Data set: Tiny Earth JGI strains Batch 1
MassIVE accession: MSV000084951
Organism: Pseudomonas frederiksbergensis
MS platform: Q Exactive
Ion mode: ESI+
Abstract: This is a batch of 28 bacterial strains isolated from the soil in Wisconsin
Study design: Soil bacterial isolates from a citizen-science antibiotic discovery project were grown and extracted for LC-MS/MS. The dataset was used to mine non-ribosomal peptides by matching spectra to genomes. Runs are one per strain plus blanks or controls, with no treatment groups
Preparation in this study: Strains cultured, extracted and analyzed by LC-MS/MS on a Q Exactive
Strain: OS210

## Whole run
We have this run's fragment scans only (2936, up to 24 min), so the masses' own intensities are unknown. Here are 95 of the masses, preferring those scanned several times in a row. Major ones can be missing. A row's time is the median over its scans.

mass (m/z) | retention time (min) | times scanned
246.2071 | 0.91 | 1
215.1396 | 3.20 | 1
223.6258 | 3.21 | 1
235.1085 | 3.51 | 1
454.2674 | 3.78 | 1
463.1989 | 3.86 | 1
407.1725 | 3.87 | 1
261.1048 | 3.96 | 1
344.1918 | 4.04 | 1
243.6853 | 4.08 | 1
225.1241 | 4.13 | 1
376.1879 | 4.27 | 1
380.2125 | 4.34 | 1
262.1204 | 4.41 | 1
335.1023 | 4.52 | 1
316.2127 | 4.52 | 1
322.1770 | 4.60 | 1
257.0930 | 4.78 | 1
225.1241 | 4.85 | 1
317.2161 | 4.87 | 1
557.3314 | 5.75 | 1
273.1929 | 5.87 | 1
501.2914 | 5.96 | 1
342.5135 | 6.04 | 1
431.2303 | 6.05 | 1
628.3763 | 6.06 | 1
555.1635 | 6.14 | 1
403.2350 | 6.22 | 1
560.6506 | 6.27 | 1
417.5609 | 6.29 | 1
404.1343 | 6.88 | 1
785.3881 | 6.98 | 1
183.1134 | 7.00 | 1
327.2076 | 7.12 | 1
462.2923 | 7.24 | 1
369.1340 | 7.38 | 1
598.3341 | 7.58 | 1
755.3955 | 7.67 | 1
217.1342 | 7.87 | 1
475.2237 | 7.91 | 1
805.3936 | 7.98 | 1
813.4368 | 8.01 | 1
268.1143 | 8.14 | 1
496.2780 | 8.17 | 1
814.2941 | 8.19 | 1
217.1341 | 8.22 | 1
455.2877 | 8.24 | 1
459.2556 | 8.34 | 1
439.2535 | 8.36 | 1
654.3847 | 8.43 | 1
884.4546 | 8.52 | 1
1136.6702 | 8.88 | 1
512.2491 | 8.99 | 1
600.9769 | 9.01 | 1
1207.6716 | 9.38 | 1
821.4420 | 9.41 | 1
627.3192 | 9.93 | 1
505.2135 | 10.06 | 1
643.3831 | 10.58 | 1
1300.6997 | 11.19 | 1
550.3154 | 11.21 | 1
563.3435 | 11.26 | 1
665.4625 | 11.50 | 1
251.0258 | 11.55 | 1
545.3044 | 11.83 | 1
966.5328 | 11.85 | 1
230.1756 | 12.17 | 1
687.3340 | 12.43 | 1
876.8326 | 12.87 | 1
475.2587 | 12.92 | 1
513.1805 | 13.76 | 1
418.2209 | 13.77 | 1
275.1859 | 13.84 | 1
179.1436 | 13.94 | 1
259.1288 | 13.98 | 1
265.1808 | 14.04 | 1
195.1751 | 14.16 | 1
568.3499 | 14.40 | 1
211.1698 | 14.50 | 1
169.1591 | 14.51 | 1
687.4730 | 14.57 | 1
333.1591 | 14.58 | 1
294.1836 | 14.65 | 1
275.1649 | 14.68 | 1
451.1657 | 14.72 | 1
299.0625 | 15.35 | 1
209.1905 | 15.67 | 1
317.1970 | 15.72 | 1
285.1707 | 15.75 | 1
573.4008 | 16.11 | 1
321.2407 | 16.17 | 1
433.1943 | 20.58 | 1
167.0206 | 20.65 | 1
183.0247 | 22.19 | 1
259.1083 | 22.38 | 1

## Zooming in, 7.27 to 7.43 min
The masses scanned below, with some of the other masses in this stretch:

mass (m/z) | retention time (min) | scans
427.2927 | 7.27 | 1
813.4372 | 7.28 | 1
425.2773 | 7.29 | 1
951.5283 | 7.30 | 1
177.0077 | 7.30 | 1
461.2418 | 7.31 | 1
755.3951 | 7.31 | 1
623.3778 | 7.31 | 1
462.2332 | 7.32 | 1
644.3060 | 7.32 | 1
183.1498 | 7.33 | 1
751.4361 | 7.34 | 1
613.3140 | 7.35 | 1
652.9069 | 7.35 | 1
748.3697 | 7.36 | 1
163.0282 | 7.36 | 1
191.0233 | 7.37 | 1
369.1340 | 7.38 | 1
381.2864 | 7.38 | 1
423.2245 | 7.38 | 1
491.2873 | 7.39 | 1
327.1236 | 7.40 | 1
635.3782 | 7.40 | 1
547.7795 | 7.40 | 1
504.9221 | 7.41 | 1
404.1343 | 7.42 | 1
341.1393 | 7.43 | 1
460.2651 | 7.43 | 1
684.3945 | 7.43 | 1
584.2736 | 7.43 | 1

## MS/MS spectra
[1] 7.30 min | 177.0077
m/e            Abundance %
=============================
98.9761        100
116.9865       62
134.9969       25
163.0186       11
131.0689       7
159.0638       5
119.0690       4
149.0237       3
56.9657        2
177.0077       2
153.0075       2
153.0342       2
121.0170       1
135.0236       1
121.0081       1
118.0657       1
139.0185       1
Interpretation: Reads as calcium adduct ion (CaC4H9O5+).

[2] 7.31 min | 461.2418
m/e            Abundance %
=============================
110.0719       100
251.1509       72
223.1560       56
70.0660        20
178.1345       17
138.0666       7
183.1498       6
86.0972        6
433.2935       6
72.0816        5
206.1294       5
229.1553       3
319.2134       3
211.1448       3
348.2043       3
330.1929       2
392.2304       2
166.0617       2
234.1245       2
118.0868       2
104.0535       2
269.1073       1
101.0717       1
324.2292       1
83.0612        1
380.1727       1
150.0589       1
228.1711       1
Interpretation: Fragments with one fitting formula: 138.0666 C6H8N3O+, 110.0719 C5H8N3+, 86.0972 C5H12N+. Formula: undetermined. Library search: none.

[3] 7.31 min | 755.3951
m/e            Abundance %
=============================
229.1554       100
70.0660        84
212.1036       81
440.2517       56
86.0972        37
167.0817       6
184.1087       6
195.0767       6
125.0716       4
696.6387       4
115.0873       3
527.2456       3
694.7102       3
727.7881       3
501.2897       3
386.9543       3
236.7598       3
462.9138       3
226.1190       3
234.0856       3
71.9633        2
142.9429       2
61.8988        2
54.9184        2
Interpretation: C33H55N8O12+; most likely C33H54N8O12 as [M+H]+. No structure assigned.
Fragment ions: 229.1554 C11H21N2O3+; 212.1036 C9H14N3O3+; 195.0767 C9H11N2O3+; 184.1087 C8H14N3O2+; 167.0817 C8H11N2O2+; 86.0972 C5H12N+; 70.0660 C4H8N+

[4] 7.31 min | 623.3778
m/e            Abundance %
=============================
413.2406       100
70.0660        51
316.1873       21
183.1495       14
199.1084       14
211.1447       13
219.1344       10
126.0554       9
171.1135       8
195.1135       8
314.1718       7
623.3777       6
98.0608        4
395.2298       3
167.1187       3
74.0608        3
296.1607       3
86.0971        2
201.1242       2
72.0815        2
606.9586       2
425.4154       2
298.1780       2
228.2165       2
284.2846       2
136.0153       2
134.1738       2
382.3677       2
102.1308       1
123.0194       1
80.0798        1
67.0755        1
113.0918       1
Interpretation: C30H51N6O8+; most likely C30H50N6O8 as [M+H]+. No structure assigned. Likely class: Polypeptides.
Chance of each structure for C30H50N6O8 [M+H]+: CCC(C)C(NC(=O)C1CCCN1)C(=O)N1CCCC1C(=O)N1CCCC1C(=O)NC(C(=O)NC(C(=O)O)C(C)C)C(C)O (in silico): 0.18; none of these: 0.82
Fragment ions: 623.3777 C30H51N6O8+ (precursor); 413.2406 C19H33N4O6+; 316.1873 C14H26N3O5+; 314.1718 C14H24N3O5+; 219.1344 C9H19N2O4+; 211.1447 C11H19N2O2+; 199.1084 C9H15N2O3+; 195.1135 C10H15N2O2+; 183.1495 C10H19N2O+; 171.1135 C8H15N2O2+; 126.0554 C6H8NO2+; 70.0660 C4H8N+

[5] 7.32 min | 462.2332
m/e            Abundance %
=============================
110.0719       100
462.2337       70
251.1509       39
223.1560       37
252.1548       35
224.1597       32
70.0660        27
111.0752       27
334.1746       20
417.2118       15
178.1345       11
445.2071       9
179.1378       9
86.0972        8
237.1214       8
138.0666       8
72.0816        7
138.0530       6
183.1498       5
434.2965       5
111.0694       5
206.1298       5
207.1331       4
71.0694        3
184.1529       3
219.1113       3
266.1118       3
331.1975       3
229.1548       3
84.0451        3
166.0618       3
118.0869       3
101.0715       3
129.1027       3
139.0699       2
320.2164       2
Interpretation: C20H33N5NaO6+; most likely C20H33N5O6 as [M+Na]+. No structure assigned.
Fragment ions: 462.2337 C20H33N5NaO6+ (precursor); 445.2071 C20H30N4NaO6+ (loss of NH3); 417.2118 C19H30N4NaO5+ (loss of CH3NO); 334.1746 C15H25N3NaO4+ (loss of C5H8N2O2); 251.1509 C12H19N4O2+; 237.1214 C10H18N2NaO3+; 223.1560 C11H19N4O+; 206.1298 C11H16N3O+; 183.1498 C10H19N2O+; 178.1345 C10H16N3+; 138.0666 C6H8N3O+; 138.0530 C5H9NNaO2+; 110.0719 C5H8N3+; 86.0972 C5H12N+; 72.0816 C4H10N+; 70.0660 C4H8N+

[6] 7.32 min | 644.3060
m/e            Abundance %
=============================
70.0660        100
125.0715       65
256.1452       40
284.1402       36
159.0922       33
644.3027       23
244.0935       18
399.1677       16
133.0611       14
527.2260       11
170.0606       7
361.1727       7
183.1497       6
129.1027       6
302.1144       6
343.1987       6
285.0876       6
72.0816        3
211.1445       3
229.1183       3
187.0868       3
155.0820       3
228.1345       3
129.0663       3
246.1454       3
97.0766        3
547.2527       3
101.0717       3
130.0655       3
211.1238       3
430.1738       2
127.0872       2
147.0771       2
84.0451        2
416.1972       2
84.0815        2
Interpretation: C30H42N7O9+; most likely C30H41N7O9 as [M+H]+. No structure assigned.
Chance of each structure for C30H41N7O9 [M+H]+: CC(C)C(NC(=O)C(CCC(N)=O)NC(=O)C(CC(=O)O)NC(=O)C(Cc1c[nH]c2ccccc12)NC(=O)C1CCCN1)C(=O)O (in silico): 0.19; none of these: 0.81
Fragment ions: 644.3027 C30H42N7O9+ (precursor); 527.2260 C25H31N6O7+ (loss of C5H11NO2); 361.1727 C14H25N4O7+; 343.1987 C15H27N4O5+; 302.1144 C15H16N3O4+; 285.0876 C15H13N2O4+; 284.1402 C16H18N3O2+; 256.1452 C15H18N3O+; 244.0935 C9H14N3O5+; 183.1497 C10H19N2O+; 170.0606 C11H8NO+; 159.0922 C10H11N2+; 133.0611 C4H9N2O3+; 129.1027 C6H13N2O+; 125.0715 C6H9N2O+; 70.0660 C4H8N+

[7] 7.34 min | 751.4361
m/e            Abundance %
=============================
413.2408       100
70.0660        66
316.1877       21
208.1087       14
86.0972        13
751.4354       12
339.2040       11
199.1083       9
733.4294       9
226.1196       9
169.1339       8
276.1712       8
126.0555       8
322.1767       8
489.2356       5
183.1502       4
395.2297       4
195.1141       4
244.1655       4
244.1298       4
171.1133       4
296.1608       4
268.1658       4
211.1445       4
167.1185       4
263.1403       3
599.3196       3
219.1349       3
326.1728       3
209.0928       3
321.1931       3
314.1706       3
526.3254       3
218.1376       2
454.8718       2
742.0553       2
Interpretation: C35H59N8O10+; most likely C35H58N8O10 as [M+H]+. No structure assigned. Likely class: Polypeptides.
Fragment ions: 751.4354 C35H59N8O10+ (precursor); 489.2356 C24H33N4O7+; 339.2040 C16H27N4O4+; 322.1767 C16H24N3O4+; 316.1877 C14H26N3O5+; 276.1712 C15H22N3O2+; 244.1298 C10H18N3O4+; 226.1196 C10H16N3O3+; 208.1087 C10H14N3O2+; 199.1083 C9H15N2O3+; 195.1141 C10H15N2O2+; 183.1502 C10H19N2O+; 169.1339 C9H17N2O+; 126.0555 C6H8NO2+; 86.0972 C5H12N+; 70.0660 C4H8N+

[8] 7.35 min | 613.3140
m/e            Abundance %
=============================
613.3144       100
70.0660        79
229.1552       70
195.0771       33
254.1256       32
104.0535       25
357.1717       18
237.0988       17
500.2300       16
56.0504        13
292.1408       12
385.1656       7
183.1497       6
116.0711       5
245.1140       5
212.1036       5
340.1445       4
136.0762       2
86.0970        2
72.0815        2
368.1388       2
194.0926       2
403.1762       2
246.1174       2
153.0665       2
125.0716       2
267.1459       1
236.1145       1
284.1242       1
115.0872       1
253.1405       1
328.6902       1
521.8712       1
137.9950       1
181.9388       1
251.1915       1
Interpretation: Ion formula probably C26H45N8O7S+.
Fragment ions: 613.3144 C26H45N8O7S+ (precursor); 500.2300 C20H34N7O6S+ (loss of C6H11NO); 254.1256 C10H16N5O3+; 229.1552 C11H21N2O3+; 212.1036 C9H14N3O3+; 183.1497 C10H19N2O+; 116.0711 C5H10NO2+; 104.0535 C4H10NS+; 70.0660 C4H8N+; 56.0504 C3H6N+

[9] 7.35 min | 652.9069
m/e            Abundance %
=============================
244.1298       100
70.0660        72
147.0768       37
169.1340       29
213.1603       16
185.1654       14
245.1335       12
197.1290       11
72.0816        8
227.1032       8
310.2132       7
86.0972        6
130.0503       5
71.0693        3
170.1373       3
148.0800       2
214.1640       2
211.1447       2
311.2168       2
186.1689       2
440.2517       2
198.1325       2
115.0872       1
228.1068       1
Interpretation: Fragments with one fitting formula: 169.1340 C9H17N2O+, 147.0768 C5H11N2O3+, 130.0503 C5H8NO3+, 86.0972 C5H12N+. Formula: undetermined. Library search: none.

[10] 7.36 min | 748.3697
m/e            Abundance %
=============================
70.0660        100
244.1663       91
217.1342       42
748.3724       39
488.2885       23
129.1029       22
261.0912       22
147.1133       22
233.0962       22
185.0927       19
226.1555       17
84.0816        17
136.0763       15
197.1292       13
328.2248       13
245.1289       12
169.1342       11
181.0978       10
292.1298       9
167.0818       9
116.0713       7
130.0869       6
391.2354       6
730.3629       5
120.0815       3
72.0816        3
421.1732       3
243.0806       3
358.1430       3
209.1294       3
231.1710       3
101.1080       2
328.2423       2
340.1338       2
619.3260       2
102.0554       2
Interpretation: C35H54N7O9S+; most likely C35H53N7O9S as [M+H]+. No structure assigned.
Chance of each structure for C35H53N7O9S [M+H]+: CSCCC(NC(=O)C(N)CCC(=O)O)C(=O)N1CCCC1C(=O)NC(Cc1ccccc1)C(=O)N1CCCC1C(=O)NC(CCCCN)C(=O)O: 0.49; none of these: 0.51
Fragment ions: 748.3724 C35H54N7O9S+ (precursor); 730.3629 C35H52N7O8S+ (loss of H2O); 391.2354 C20H31N4O4+; 292.1298 C14H18N3O4+; 245.1289 C14H17N2O2+; 244.1663 C11H22N3O3+; 226.1555 C11H20N3O2+; 217.1342 C13H17N2O+; 197.1292 C10H17N2O2+; 185.0927 C8H13N2O3+; 181.0978 C9H13N2O2+; 169.1342 C9H17N2O+; 167.0818 C8H11N2O2+; 147.1133 C6H15N2O2+; 136.0763 C8H10NO+; 130.0869 C6H12NO2+; 129.1029 C6H13N2O+; 116.0713 C5H10NO2+; 84.0816 C5H10N+; 70.0660 C4H8N+

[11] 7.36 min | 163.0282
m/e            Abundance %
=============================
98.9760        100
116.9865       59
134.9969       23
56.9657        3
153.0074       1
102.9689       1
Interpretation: Likely inorganic or metal-containing ion.

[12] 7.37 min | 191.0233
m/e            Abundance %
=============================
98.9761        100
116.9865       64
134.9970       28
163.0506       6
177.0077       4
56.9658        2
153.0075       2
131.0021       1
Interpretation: Reads as calcium adduct ion (CaC5H11O5+).

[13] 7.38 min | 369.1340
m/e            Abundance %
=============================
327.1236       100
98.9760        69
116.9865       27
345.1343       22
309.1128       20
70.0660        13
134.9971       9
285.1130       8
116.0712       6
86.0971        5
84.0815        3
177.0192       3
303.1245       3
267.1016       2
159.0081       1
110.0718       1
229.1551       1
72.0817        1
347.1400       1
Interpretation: Mass differences fit C2H2O to 327.1236, C2H4O2 to 309.1128. Fragments with one fitting formula: 116.0712 C5H10NO2+. Formula: undetermined. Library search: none.

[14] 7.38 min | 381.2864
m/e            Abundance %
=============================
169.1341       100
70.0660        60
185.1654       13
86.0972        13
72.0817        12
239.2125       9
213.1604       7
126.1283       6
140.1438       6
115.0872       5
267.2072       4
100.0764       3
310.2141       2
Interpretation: Fragments with one fitting formula: 169.1341 C9H17N2O+, 140.1438 C9H18N+, 126.1283 C8H16N+, 86.0972 C5H12N+. Formula: undetermined. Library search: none.

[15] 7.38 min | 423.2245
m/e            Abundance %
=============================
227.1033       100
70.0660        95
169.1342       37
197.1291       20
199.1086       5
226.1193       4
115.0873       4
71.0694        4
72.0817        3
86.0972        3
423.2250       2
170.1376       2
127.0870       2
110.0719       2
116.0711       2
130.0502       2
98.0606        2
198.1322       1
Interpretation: The ion is C20H31N4O6+.
Fragment ions: 423.2250 C20H31N4O6+ (precursor); 227.1033 C10H15N2O4+ (loss of C10H16N2O2); 226.1193 C10H16N3O3+ (loss of C10H15NO3); 199.1086 C9H15N2O3+; 197.1291 C10H17N2O2+; 169.1342 C9H17N2O+; 115.0873 C5H11N2O+; 70.0660 C4H8N+

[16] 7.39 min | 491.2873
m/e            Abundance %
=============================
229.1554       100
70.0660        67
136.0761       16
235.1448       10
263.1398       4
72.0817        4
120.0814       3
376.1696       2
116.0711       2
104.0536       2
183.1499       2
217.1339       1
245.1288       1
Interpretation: Ion formula probably C25H39N4O6+.
Fragment ions: 263.1398 C14H19N2O3+; 235.1448 C13H19N2O2+; 229.1554 C11H21N2O3+; 136.0761 C8H10NO+; 70.0660 C4H8N+

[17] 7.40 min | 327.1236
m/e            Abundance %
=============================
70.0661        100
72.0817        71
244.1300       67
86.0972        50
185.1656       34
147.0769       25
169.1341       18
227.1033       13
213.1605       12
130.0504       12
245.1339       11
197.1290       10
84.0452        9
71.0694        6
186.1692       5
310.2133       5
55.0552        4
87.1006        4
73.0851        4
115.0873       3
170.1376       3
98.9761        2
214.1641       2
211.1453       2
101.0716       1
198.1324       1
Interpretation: Fragments with one fitting formula: 169.1341 C9H17N2O+, 147.0769 C5H11N2O3+, 130.0504 C5H8NO3+, 86.0972 C5H12N+. Formula: undetermined. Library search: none.

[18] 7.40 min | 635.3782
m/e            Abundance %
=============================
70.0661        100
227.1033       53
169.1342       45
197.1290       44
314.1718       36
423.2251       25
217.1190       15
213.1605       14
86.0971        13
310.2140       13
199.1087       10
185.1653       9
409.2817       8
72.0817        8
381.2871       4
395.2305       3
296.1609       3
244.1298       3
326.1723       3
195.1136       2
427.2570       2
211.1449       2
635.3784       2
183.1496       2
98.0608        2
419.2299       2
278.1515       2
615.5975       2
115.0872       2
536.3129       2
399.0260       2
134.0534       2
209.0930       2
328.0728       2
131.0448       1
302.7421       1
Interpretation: Ion formula probably C31H51N6O8+.
Fragment ions: 635.3784 C31H51N6O8+ (precursor); 423.2251 C20H31N4O6+; 314.1718 C14H24N3O5+; 310.2140 C16H28N3O3+; 227.1033 C10H15N2O4+; 217.1190 C9H17N2O4+; 213.1605 C11H21N2O2+; 199.1087 C9H15N2O3+; 197.1290 C10H17N2O2+; 185.1653 C10H21N2O+; 169.1342 C9H17N2O+; 86.0971 C5H12N+; 72.0817 C4H10N+; 70.0661 C4H8N+

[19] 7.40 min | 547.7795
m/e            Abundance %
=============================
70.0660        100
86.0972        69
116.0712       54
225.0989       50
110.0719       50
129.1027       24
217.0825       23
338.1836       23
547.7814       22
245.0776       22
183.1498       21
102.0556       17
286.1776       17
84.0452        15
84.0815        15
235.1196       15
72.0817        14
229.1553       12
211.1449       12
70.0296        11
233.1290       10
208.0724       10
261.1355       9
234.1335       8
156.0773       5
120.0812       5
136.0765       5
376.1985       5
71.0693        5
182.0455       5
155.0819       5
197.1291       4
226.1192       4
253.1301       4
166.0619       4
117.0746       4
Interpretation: Fragments with one fitting formula: 156.0773 C6H10N3O2+, 136.0765 C8H10NO+, 129.1027 C6H13N2O+, 120.0812 C8H10N+, 116.0712 C5H10NO2+, 110.0719 C5H8N3+, 102.0556 C4H8NO2+, 86.0972 C5H12N+, 84.0815 C5H10N+, 84.0452 C4H6NO+. Formula: undetermined. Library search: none.

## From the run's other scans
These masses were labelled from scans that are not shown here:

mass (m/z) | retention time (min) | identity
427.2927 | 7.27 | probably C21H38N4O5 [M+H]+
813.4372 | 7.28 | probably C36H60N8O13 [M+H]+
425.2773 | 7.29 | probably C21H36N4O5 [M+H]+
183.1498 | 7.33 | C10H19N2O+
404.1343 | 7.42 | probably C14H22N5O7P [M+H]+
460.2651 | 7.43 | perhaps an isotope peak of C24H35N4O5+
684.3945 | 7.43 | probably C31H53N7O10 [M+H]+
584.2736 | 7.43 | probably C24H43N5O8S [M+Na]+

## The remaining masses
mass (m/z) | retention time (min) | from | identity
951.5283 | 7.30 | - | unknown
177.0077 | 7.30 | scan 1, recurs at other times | probably a calcium adduct ion (perhaps background, or a peak's tail)
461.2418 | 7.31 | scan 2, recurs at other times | unknown (perhaps background, or a peak's tail)
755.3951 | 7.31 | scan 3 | probably C33H54N8O12 [M+H]+
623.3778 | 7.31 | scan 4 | probably C30H50N6O8 [M+H]+
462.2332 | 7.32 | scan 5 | probably C20H33N5O6 [M+Na]+
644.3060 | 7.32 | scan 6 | probably C30H41N7O9 [M+H]+
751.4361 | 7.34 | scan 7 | probably C35H58N8O10 [M+H]+
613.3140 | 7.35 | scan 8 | tentatively C26H45N8O7S+
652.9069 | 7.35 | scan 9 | unknown
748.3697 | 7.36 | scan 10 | probably C35H53N7O9S [M+H]+
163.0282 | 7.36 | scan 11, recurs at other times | probably an inorganic or metal-containing ion (perhaps background, or a peak's tail)
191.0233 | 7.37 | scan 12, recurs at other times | probably a calcium adduct ion (perhaps background, or a peak's tail)
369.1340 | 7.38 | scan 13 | unknown
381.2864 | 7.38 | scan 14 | unknown
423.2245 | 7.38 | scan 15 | C20H31N4O6+
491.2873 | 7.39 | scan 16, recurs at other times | tentatively C25H39N4O6+ (perhaps background, or a peak's tail)
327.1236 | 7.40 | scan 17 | unknown
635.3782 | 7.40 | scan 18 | tentatively C31H51N6O8+
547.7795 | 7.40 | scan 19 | unknown
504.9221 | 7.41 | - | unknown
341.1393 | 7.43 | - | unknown